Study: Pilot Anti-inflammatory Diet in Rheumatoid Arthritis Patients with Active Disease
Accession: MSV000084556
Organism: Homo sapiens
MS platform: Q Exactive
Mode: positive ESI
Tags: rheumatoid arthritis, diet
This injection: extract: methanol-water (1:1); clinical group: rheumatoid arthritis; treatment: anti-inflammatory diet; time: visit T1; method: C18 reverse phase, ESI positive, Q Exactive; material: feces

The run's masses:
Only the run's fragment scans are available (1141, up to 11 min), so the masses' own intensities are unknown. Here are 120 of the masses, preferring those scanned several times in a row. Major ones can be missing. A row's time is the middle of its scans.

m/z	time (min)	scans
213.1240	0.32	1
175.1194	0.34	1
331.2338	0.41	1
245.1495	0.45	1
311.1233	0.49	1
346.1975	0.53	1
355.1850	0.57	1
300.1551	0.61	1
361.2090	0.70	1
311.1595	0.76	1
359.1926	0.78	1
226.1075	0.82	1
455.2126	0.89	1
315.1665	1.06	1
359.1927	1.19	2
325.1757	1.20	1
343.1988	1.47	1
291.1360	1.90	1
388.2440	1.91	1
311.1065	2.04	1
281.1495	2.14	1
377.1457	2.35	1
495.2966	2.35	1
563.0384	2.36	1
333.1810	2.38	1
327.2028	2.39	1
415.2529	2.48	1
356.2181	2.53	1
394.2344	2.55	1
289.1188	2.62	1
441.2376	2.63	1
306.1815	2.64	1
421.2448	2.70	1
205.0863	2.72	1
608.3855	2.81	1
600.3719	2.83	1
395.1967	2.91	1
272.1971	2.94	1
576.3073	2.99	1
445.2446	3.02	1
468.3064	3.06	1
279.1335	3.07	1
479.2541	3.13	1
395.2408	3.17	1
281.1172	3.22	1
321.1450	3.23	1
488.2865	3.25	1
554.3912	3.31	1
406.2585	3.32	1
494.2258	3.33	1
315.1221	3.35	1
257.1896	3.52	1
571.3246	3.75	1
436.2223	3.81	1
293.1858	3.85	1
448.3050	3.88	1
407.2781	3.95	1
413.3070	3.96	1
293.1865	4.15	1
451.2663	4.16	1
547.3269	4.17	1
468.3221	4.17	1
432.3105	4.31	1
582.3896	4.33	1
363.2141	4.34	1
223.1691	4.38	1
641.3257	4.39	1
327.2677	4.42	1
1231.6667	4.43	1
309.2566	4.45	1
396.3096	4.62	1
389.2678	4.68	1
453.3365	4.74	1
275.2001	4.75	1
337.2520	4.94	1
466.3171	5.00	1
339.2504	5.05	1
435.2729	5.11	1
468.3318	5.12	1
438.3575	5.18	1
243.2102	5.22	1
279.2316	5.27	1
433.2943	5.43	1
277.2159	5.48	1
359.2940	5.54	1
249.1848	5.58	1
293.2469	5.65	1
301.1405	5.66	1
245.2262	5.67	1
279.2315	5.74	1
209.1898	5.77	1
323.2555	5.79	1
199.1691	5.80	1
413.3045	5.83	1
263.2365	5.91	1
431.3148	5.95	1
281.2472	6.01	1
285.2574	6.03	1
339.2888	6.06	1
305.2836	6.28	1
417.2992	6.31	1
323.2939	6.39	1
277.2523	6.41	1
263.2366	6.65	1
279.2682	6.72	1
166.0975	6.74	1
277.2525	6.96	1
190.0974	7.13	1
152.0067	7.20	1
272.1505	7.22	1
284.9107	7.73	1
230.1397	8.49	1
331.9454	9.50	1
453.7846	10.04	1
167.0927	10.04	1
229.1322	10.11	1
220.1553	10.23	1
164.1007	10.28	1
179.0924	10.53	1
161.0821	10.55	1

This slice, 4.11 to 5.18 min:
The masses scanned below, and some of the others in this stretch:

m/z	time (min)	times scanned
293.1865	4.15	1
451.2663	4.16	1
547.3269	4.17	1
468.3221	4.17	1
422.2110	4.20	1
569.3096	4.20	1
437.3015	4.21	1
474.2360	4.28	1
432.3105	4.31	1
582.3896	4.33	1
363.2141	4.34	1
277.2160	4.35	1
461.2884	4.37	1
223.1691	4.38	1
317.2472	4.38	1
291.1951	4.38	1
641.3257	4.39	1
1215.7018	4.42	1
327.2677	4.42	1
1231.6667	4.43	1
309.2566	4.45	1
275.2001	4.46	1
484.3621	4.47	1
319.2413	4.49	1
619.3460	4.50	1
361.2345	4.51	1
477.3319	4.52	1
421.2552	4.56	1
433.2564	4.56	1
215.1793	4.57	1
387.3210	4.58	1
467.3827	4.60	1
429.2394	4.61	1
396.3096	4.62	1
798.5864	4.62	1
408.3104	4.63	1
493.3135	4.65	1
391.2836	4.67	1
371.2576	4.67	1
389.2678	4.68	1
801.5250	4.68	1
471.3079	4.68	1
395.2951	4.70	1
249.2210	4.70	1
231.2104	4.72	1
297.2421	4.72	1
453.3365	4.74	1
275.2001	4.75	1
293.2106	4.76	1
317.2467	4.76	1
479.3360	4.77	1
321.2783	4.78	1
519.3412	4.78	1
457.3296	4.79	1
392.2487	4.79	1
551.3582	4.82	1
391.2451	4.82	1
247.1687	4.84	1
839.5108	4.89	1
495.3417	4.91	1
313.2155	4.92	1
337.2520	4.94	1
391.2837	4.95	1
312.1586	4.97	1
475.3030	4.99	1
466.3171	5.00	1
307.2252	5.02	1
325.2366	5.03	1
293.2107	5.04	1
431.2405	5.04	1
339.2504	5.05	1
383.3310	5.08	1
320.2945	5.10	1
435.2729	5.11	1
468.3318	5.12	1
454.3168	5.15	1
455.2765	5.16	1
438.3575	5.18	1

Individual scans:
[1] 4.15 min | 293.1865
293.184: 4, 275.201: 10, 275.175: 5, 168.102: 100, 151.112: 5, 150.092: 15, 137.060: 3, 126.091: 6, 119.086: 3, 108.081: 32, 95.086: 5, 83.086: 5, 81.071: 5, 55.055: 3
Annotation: Best ion formula, uncertain: C16H25N2O3+. A better scan would help confirm this.
Assigned peaks:
- 81.071 C6H9+
- 83.086 C6H11+
- 95.086 C7H11+
- 108.081 C7H10N+
- 126.091 C7H12NO+
- 150.092 C9H12NO+
- 151.112 C10H15O+
- 168.102 C9H14NO2+
- 275.175 C16H23N2O2+ (loss of H2O)
- 293.184 C16H25N2O3+ precursor

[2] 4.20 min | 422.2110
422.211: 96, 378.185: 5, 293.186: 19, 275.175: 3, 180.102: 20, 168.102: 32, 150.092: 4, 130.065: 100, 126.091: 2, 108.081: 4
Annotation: Candidate ion formulas, none certain: C21H32N3O4S+, score 0.31. By mass alone: 130.065 C9H8N+. Commonly read as 130.065 (indole methylene), though other structures fit.

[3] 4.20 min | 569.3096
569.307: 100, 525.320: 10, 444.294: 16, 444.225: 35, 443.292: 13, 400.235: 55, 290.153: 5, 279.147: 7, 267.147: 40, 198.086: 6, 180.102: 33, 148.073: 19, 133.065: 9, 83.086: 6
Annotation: C32H42N4NaO4+; most likely C32H42N4O4 as [M+Na]+. No structure assigned. Likely class: Tetrapyrroles and derivatives. Another ion of the same compound would help confirm this.
Assigned peaks:
- 83.086 C6H11+
- 133.065 C9H9O+
- 148.073 C7H11NNaO+
- 180.102 C10H14NO2+
- 279.147 C16H20N2NaO+
- 400.235 C24H31N3NaO+
- 444.225 C25H31N3NaO3+
- 525.320 C31H42N4NaO2+ (loss of CO2)
- 569.307 C32H42N4NaO4+ precursor

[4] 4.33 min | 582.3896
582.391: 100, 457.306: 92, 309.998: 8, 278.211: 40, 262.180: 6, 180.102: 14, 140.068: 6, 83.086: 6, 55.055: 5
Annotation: By mass alone: 83.086 C6H11+, 55.055 C4H7+.

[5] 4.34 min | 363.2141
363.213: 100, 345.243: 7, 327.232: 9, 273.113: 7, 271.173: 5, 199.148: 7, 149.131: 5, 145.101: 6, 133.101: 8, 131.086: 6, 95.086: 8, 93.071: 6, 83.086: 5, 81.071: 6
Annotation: Best ion formula, uncertain: C19H32NaO5+. Another ion of the same compound would help confirm this.
Assigned peaks:
- 81.071 C6H9+
- 83.086 C6H11+
- 93.071 C7H9+
- 95.086 C7H11+
- 131.086 C10H11+
- 133.101 C10H13+
- 145.101 C11H13+
- 199.148 C15H19+
- 363.213 C19H32NaO5+ precursor

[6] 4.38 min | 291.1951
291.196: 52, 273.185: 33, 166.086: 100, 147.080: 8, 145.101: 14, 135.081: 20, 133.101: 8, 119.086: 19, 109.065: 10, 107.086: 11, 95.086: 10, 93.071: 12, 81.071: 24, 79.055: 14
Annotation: Composition C18H27O3+; not identified further.
Assigned peaks:
- 79.055 C6H7+
- 81.071 C6H9+
- 93.071 C7H9+
- 95.086 C7H11+
- 107.086 C8H11+
- 109.065 C7H9O+
- 119.086 C9H11+
- 133.101 C10H13+
- 135.081 C9H11O+
- 145.101 C11H13+
- 147.080 C10H11O+
- 273.185 C18H25O2+ (loss of H2O)
- 291.196 C18H27O3+ precursor

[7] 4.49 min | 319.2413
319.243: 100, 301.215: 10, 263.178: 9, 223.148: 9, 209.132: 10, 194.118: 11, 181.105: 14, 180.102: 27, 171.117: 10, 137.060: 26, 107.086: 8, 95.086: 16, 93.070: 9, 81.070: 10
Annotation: Best ion formula, uncertain: C24H31+. Another ion of the same compound would help confirm this.
Assigned peaks:
- 81.070 C6H9+
- 93.070 C7H9+
- 95.086 C7H11+
- 107.086 C8H11+
- 171.117 C13H15+
- 209.132 C16H17+
- 223.148 C17H19+ (loss of C7H12)
- 319.243 C24H31+ precursor

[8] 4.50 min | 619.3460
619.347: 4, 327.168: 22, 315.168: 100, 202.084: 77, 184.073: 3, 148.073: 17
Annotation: Likely Stercobilinogen, CCC1C(=O)NC(Cc2[nH]c(Cc3[nH]c(CC4NC(=O)C(C)C4CC)c(C)c3CCC(=O)O)c(CCC(=O)O)c2C)C1C (C33H48N4O6, [M+Na]+).
Possible structures for C33H48N4O6 [M+Na]+ (probability):
- 0.77 Stercobilinogen, CCC1C(=O)NC(Cc2[nH]c(Cc3[nH]c(CC4NC(=O)C(C)C4CC)c(C)c3CCC(=O)O)c(CCC(=O)O)c2C)C1C
- 0.23 not listed
Assigned peaks:
- 148.073 C7H11NNaO+
- 202.084 C10H13NNaO2+
- 619.347 C33H48N4NaO6+ precursor

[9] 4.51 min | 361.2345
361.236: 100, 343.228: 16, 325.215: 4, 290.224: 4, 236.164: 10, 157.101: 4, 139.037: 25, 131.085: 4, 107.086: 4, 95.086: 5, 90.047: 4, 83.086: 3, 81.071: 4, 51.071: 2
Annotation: Best ion formula, uncertain: C20H34NaO4+.
Assigned peaks:
- 81.071 C6H9+
- 83.086 C6H11+
- 90.047 C7H6+•
- 95.086 C7H11+
- 107.086 C8H11+
- 131.085 C10H11+
- 139.037 C5H8NaO3+
- 157.101 C12H13+
- 290.224 C19H30O2+•
- 361.236 C20H34NaO4+ precursor

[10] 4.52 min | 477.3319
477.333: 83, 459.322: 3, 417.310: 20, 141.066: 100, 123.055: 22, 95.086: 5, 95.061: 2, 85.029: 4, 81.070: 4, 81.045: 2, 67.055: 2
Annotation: Best ion formula, uncertain: C27H45N2O5+.
Assigned peaks:
- 85.029 C4H5O2+
- 95.086 C7H11+
- 123.055 C6H7N2O+
- 141.066 C6H9N2O2+
- 417.310 C25H41N2O3+ (loss of C2H4O2)
- 477.333 C27H45N2O5+ precursor

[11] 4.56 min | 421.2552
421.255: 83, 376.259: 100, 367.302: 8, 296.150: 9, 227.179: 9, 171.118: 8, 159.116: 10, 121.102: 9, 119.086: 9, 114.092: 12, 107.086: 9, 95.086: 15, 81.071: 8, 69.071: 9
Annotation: By mass alone: 159.116 C12H15+, 121.102 C9H13+, 119.086 C9H11+, 114.092 C6H12NO+, 107.086 C8H11+, 95.086 C7H11+, 81.071 C6H9+, 69.071 C5H9+.

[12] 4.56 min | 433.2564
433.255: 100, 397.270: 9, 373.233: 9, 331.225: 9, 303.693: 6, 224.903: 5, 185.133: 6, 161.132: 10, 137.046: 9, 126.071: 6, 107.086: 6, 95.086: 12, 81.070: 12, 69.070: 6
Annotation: C23H38NaO6+; most likely C23H38O6 as [M+Na]+. No structure assigned. A better scan would help confirm this.
Assigned peaks:
- 69.070 C5H9+
- 81.070 C6H9+
- 95.086 C7H11+
- 107.086 C8H11+
- 161.132 C12H17+
- 185.133 C14H17+
- 331.225 C19H32NaO3+
- 433.255 C23H38NaO6+ precursor

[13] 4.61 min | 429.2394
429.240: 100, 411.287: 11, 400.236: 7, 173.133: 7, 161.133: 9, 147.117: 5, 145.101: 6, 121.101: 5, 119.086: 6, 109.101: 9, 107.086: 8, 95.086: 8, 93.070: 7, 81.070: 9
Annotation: Best ion formula, uncertain: C24H38KO4+. Another ion of the same compound would help confirm this.
Assigned peaks:
- 81.070 C6H9+
- 93.070 C7H9+
- 95.086 C7H11+
- 107.086 C8H11+
- 109.101 C8H13+
- 119.086 C9H11+
- 121.101 C9H13+
- 145.101 C11H13+
- 147.117 C11H15+
- 161.133 C12H17+
- 173.133 C13H17+
- 429.240 C24H38KO4+ precursor

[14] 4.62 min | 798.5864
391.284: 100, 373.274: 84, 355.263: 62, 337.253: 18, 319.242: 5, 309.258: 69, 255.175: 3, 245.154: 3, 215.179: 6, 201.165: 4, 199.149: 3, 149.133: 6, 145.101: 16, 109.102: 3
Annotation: Likely 12-Ketolithocholic acid, CC(CCC(=O)O)C1CCC2C3CCC4CC(O)CCC4(C)C3CC(=O)C12C or a close isomer (C24H38O4, [2M+NH4]+). Likely class: Steroids and steroid derivatives. Another ion of the same compound would help confirm this.
Assigned peaks:
- 145.101 C11H13+
- 149.133 C11H17+
- 215.179 C16H23+
- 309.258 C23H33+
- 319.242 C24H31+
- 337.253 C24H33O+
- 355.263 C24H35O2+
- 373.274 C24H37O3+
- 391.284 C24H39O4+

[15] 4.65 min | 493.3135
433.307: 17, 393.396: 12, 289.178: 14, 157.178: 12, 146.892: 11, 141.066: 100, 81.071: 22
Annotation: Best ion formula, uncertain: C31H42NO4+. What was isolated is the M+1 isotope of that ion.

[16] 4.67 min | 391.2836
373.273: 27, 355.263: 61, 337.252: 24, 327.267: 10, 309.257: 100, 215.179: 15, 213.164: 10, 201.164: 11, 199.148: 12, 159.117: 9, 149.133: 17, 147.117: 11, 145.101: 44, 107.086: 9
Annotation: Comes out with scan 14, and together they fit one molecule, C24H38O4, as [2M+NH4]+ there and [M+H]+ here. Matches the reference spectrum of 12-Ketolithocholic acid. Formula C24H38O4, ion [M+H]+, structure CC(CCC(=O)O)C1CCC2C3CCC4CC(O)CCC4(C)C3CC(=O)C12C. Class: Steroids and steroid derivatives.
Assigned peaks:
- 107.086 C8H11+
- 145.101 C11H13+
- 147.117 C11H15+
- 149.133 C11H17+
- 159.117 C12H15+
- 199.148 C15H19+
- 201.164 C15H21+
- 213.164 C16H21+
- 215.179 C16H23+
- 309.257 C23H33+
- 327.267 C23H35O+ (loss of CH2O2 + H2O)
- 337.252 C24H33O+ (loss of 3 H2O)
- 355.263 C24H35O2+ (loss of 2 H2O)
- 373.273 C24H37O3+ (loss of H2O)

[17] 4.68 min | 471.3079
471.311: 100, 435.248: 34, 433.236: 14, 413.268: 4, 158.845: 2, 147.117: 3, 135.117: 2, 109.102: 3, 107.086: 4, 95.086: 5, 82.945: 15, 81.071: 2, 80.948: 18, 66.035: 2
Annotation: Composition C27H44NaO5+; not identified further. Another ion of the same compound would help confirm this.

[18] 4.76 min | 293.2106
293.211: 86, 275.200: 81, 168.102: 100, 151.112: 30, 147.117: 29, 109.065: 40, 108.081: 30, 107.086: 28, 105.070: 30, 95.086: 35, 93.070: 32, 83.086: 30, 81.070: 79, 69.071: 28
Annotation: Composition C18H29O3+; not identified further.
Assigned peaks:
- 69.071 C5H9+
- 81.070 C6H9+
- 83.086 C6H11+
- 93.070 C7H9+
- 95.086 C7H11+
- 105.070 C8H9+
- 107.086 C8H11+
- 109.065 C7H9O+
- 147.117 C11H15+
- 151.112 C10H15O+
- 275.200 C18H27O2+ (loss of H2O)
- 293.211 C18H29O3+ precursor

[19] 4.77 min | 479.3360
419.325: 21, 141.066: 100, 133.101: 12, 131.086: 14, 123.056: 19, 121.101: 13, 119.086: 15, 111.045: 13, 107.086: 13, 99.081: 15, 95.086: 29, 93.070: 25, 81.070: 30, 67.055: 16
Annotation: By mass alone: 141.066 C6H9N2O2+, 133.101 C10H13+, 131.086 C10H11+, 123.056 C6H7N2O+, 121.101 C9H13+, 119.086 C9H11+, 111.045 C6H7O2+, 107.086 C8H11+, 99.081 C6H11O+, 95.086 C7H11+, 93.070 C7H9+, 81.070 C6H9+, 67.055 C5H7+.

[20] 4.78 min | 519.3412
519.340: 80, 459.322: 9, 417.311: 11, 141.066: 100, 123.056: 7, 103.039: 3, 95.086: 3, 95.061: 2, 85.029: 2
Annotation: Candidate ion formulas, none certain: C29H47N2O6+, score 0.19. By mass alone: 141.066 C6H9N2O2+, 123.056 C6H7N2O+.

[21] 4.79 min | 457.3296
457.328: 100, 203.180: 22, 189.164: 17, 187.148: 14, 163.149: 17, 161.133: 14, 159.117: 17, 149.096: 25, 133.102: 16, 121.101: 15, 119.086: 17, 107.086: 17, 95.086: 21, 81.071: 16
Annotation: By mass alone: 163.149 C12H19+, 161.133 C12H17+, 159.117 C12H15+, 149.096 C10H13O+, 133.102 C10H13+, 121.101 C9H13+, 119.086 C9H11+, 107.086 C8H11+, 95.086 C7H11+, 81.071 C6H9+.

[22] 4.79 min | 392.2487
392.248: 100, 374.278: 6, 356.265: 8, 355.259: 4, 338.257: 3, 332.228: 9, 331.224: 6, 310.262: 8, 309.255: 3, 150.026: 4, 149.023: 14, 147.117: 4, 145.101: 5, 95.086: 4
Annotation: Best ion formula, uncertain: C21H36NaO5+. What was isolated is the M+1 isotope of that ion.

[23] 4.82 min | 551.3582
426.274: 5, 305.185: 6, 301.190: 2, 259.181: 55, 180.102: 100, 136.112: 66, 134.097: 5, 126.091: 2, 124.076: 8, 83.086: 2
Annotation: Candidate ion formulas, none certain: C32H47N4O4+, score 0.11. By mass alone: 136.112 C9H14N+, 124.076 C7H10NO+.

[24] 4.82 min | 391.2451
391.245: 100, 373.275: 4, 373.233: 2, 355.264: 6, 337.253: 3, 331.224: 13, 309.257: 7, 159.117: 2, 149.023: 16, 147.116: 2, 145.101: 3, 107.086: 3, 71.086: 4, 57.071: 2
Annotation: C21H36NaO5+; most likely C21H36O5 as [M+Na]+. No structure assigned.
Assigned peaks:
- 57.071 C4H9+
- 71.086 C5H11+
- 107.086 C8H11+
- 145.101 C11H13+
- 149.023 C8H5O3+
- 159.117 C12H15+
- 331.224 C19H32NaO3+ (loss of C2H4O2)
- 391.245 C21H36NaO5+ precursor

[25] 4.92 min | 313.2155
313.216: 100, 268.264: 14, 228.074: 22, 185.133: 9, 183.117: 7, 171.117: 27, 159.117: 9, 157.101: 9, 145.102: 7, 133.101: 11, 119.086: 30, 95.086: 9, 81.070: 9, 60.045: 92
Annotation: Composition C21H29O2+; not identified further. A better scan would help confirm this.

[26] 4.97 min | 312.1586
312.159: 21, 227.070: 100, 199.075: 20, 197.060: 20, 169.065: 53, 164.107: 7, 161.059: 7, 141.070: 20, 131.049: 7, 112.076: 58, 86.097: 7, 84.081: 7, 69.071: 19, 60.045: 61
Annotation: [M+H]+ of C19H21NO3; best candidate, uncertain: Piperettine, O=C(C=CC=CC=Cc1ccc2c(c1)OCO2)N1CCCCC1. Likely class: Benzodioxoles.
Possible structures for C19H21NO3 [M+H]+ (probability):
- 0.54 Piperettine, O=C(C=CC=CC=Cc1ccc2c(c1)OCO2)N1CCCCC1
- 0.46 not listed
Assigned peaks:
- 60.045 C2H6NO+
- 69.071 C5H9+
- 84.081 C5H10N+
- 86.097 C5H12N+
- 112.076 C6H10NO+
- 131.049 C9H7O+
- 141.070 C11H9+
- 161.059 C10H9O2+
- 164.107 C10H14NO+
- 169.065 C12H9O+
- 197.060 C13H9O2+
- 199.075 C13H11O2+
- 227.070 C14H11O3+ (loss of C5H11N)
- 312.159 C19H22NO3+ precursor

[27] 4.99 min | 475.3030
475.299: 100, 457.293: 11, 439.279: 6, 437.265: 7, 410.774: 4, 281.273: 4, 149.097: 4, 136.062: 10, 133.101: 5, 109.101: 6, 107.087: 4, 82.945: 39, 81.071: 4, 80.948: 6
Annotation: Neutral losses: H2O to 457.293. By mass alone: 149.097 C10H13O+, 109.101 C8H13+.

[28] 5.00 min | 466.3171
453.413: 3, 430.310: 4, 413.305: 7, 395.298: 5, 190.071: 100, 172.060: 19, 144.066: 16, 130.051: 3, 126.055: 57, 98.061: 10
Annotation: Candidate ion formulas, none certain: C26H44NO6+, score 0.30. By mass alone: 144.066 C6H10NO3+, 126.055 C6H8NO2+, 98.061 C5H8NO+.

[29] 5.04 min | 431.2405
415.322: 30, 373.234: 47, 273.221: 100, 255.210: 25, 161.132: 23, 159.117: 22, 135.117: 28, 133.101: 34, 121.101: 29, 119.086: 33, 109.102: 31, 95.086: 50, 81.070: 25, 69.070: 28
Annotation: Neutral losses: C6H8O6 to 255.210. By mass alone: 161.132 C12H17+, 159.117 C12H15+, 135.117 C10H15+, 133.101 C10H13+, 121.101 C9H13+, 119.086 C9H11+, 109.102 C8H13+, 95.086 C7H11+, 81.070 C6H9+, 69.070 C5H9+.

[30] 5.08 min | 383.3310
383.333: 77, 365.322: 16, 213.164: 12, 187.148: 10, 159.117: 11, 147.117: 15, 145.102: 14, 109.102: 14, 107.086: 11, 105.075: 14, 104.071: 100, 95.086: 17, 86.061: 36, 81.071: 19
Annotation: Composition C27H43O+; not identified further.

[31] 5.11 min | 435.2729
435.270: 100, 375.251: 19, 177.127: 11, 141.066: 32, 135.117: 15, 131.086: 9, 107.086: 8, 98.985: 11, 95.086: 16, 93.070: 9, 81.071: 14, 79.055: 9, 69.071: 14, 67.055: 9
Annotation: Best ion formula, uncertain: C23H40NaO6+. A better scan would help confirm this.
Assigned peaks:
- 67.055 C5H7+
- 69.071 C5H9+
- 79.055 C6H7+
- 81.071 C6H9+
- 93.070 C7H9+
- 95.086 C7H11+
- 107.086 C8H11+
- 131.086 C10H11+
- 135.117 C10H15+
- 177.127 C12H17O+
- 375.251 C21H36NaO4+ (loss of C2H4O2)
- 435.270 C23H40NaO6+ precursor

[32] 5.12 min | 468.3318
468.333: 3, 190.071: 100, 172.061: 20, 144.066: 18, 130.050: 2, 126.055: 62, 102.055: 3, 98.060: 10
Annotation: By mass alone: 144.066 C6H10NO3+, 126.055 C6H8NO2+, 98.060 C5H8NO+.

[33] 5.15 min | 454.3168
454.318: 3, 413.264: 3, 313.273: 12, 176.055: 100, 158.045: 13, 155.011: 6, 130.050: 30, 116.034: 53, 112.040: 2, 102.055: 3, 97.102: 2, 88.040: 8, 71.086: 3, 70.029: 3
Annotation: By mass alone: 130.050 C5H8NO3+, 116.034 C4H6NO3+, 88.040 C3H6NO2+.

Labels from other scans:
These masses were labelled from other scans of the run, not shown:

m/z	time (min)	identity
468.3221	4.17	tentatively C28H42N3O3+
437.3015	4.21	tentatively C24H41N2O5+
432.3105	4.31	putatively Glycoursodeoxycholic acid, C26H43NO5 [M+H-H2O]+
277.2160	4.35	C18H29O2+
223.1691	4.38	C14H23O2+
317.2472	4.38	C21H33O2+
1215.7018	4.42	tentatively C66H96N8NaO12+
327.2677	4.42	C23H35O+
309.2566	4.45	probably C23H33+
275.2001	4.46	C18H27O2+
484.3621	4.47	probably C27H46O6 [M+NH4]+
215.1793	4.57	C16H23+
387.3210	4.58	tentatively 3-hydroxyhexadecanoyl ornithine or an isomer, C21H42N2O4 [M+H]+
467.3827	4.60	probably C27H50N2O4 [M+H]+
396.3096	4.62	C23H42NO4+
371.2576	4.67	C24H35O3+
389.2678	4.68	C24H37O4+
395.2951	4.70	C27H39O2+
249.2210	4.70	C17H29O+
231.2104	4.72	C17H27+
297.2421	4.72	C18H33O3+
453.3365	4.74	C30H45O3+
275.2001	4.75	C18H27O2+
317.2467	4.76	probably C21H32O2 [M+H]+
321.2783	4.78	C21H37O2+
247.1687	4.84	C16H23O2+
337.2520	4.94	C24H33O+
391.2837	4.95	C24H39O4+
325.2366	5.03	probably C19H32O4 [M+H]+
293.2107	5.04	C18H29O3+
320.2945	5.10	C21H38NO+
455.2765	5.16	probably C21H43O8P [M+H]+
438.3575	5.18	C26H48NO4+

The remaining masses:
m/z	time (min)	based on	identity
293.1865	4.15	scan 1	tentatively C16H25N2O3+
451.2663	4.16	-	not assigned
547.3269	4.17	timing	probably [M+H]+ of the molecule that gives 569.3096 (C32H42N4O4)
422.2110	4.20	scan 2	not assigned
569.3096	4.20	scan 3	probably C32H42N4O4 [M+Na]+
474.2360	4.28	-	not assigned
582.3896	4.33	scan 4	not assigned
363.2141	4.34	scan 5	tentatively C19H32NaO5+
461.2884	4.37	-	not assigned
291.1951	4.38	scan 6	C18H27O3+
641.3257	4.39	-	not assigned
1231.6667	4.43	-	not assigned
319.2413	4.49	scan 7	tentatively C24H31+
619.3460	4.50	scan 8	likely Stercobilinogen, C33H48N4O6 [M+Na]+
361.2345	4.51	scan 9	tentatively C20H34NaO4+
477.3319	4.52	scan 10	tentatively C27H45N2O5+
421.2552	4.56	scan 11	not assigned
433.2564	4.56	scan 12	probably C23H38O6 [M+Na]+
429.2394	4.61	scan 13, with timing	probably [M+K]+ of the molecule that gives 391.2836 (putatively 12-Ketolithocholic acid)
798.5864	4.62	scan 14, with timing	probably [2M+NH4]+ of the molecule that gives 391.2836 (putatively 12-Ketolithocholic acid)
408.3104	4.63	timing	probably [M+NH4]+ of the molecule that gives 391.2836 (putatively 12-Ketolithocholic acid)
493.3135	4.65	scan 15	perhaps an isotope peak of C31H42NO4+
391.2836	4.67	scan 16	putatively 12-Ketolithocholic acid, C24H38O4 [M+H]+
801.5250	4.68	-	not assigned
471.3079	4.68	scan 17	probably C27H44NaO5+
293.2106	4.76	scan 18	C18H29O3+
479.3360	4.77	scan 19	not assigned
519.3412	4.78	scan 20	not assigned
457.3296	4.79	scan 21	not assigned
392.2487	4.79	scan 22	perhaps an isotope peak of C21H36NaO5+
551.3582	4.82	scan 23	not assigned
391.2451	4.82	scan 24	probably C21H36O5 [M+Na]+
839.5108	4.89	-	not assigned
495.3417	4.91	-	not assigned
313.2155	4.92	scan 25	probably C21H29O2+
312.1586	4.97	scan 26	tentatively Piperettine, C19H21NO3 [M+H]+
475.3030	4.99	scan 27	not assigned
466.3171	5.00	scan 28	not assigned
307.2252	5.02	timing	probably [M+H-H2O]+ of the molecule that gives 325.2366 (C19H32O4)
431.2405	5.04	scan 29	not assigned
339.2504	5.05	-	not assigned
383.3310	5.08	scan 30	probably C27H43O+
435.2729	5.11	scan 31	tentatively C23H40NaO6+
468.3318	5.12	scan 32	not assigned
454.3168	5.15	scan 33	not assigned

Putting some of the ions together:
- At 4.20 min, 2 masses probably come from one molecule, C32H42N4O4: 569.3096 [M+Na]+ and 547.3269 [M+H]+.
- At 4.67 min, 4 masses probably come from one molecule, putatively 12-Ketolithocholic acid (C24H38O4): 391.2836 [M+H]+, 408.3104 [M+NH4]+, 429.2394 [M+K]+ and 798.5864 [2M+NH4]+.
- At 5.03 min, 2 masses probably come from one molecule, C19H32O4: 325.2366 [M+H]+ and 307.2252 [M+H-H2O]+.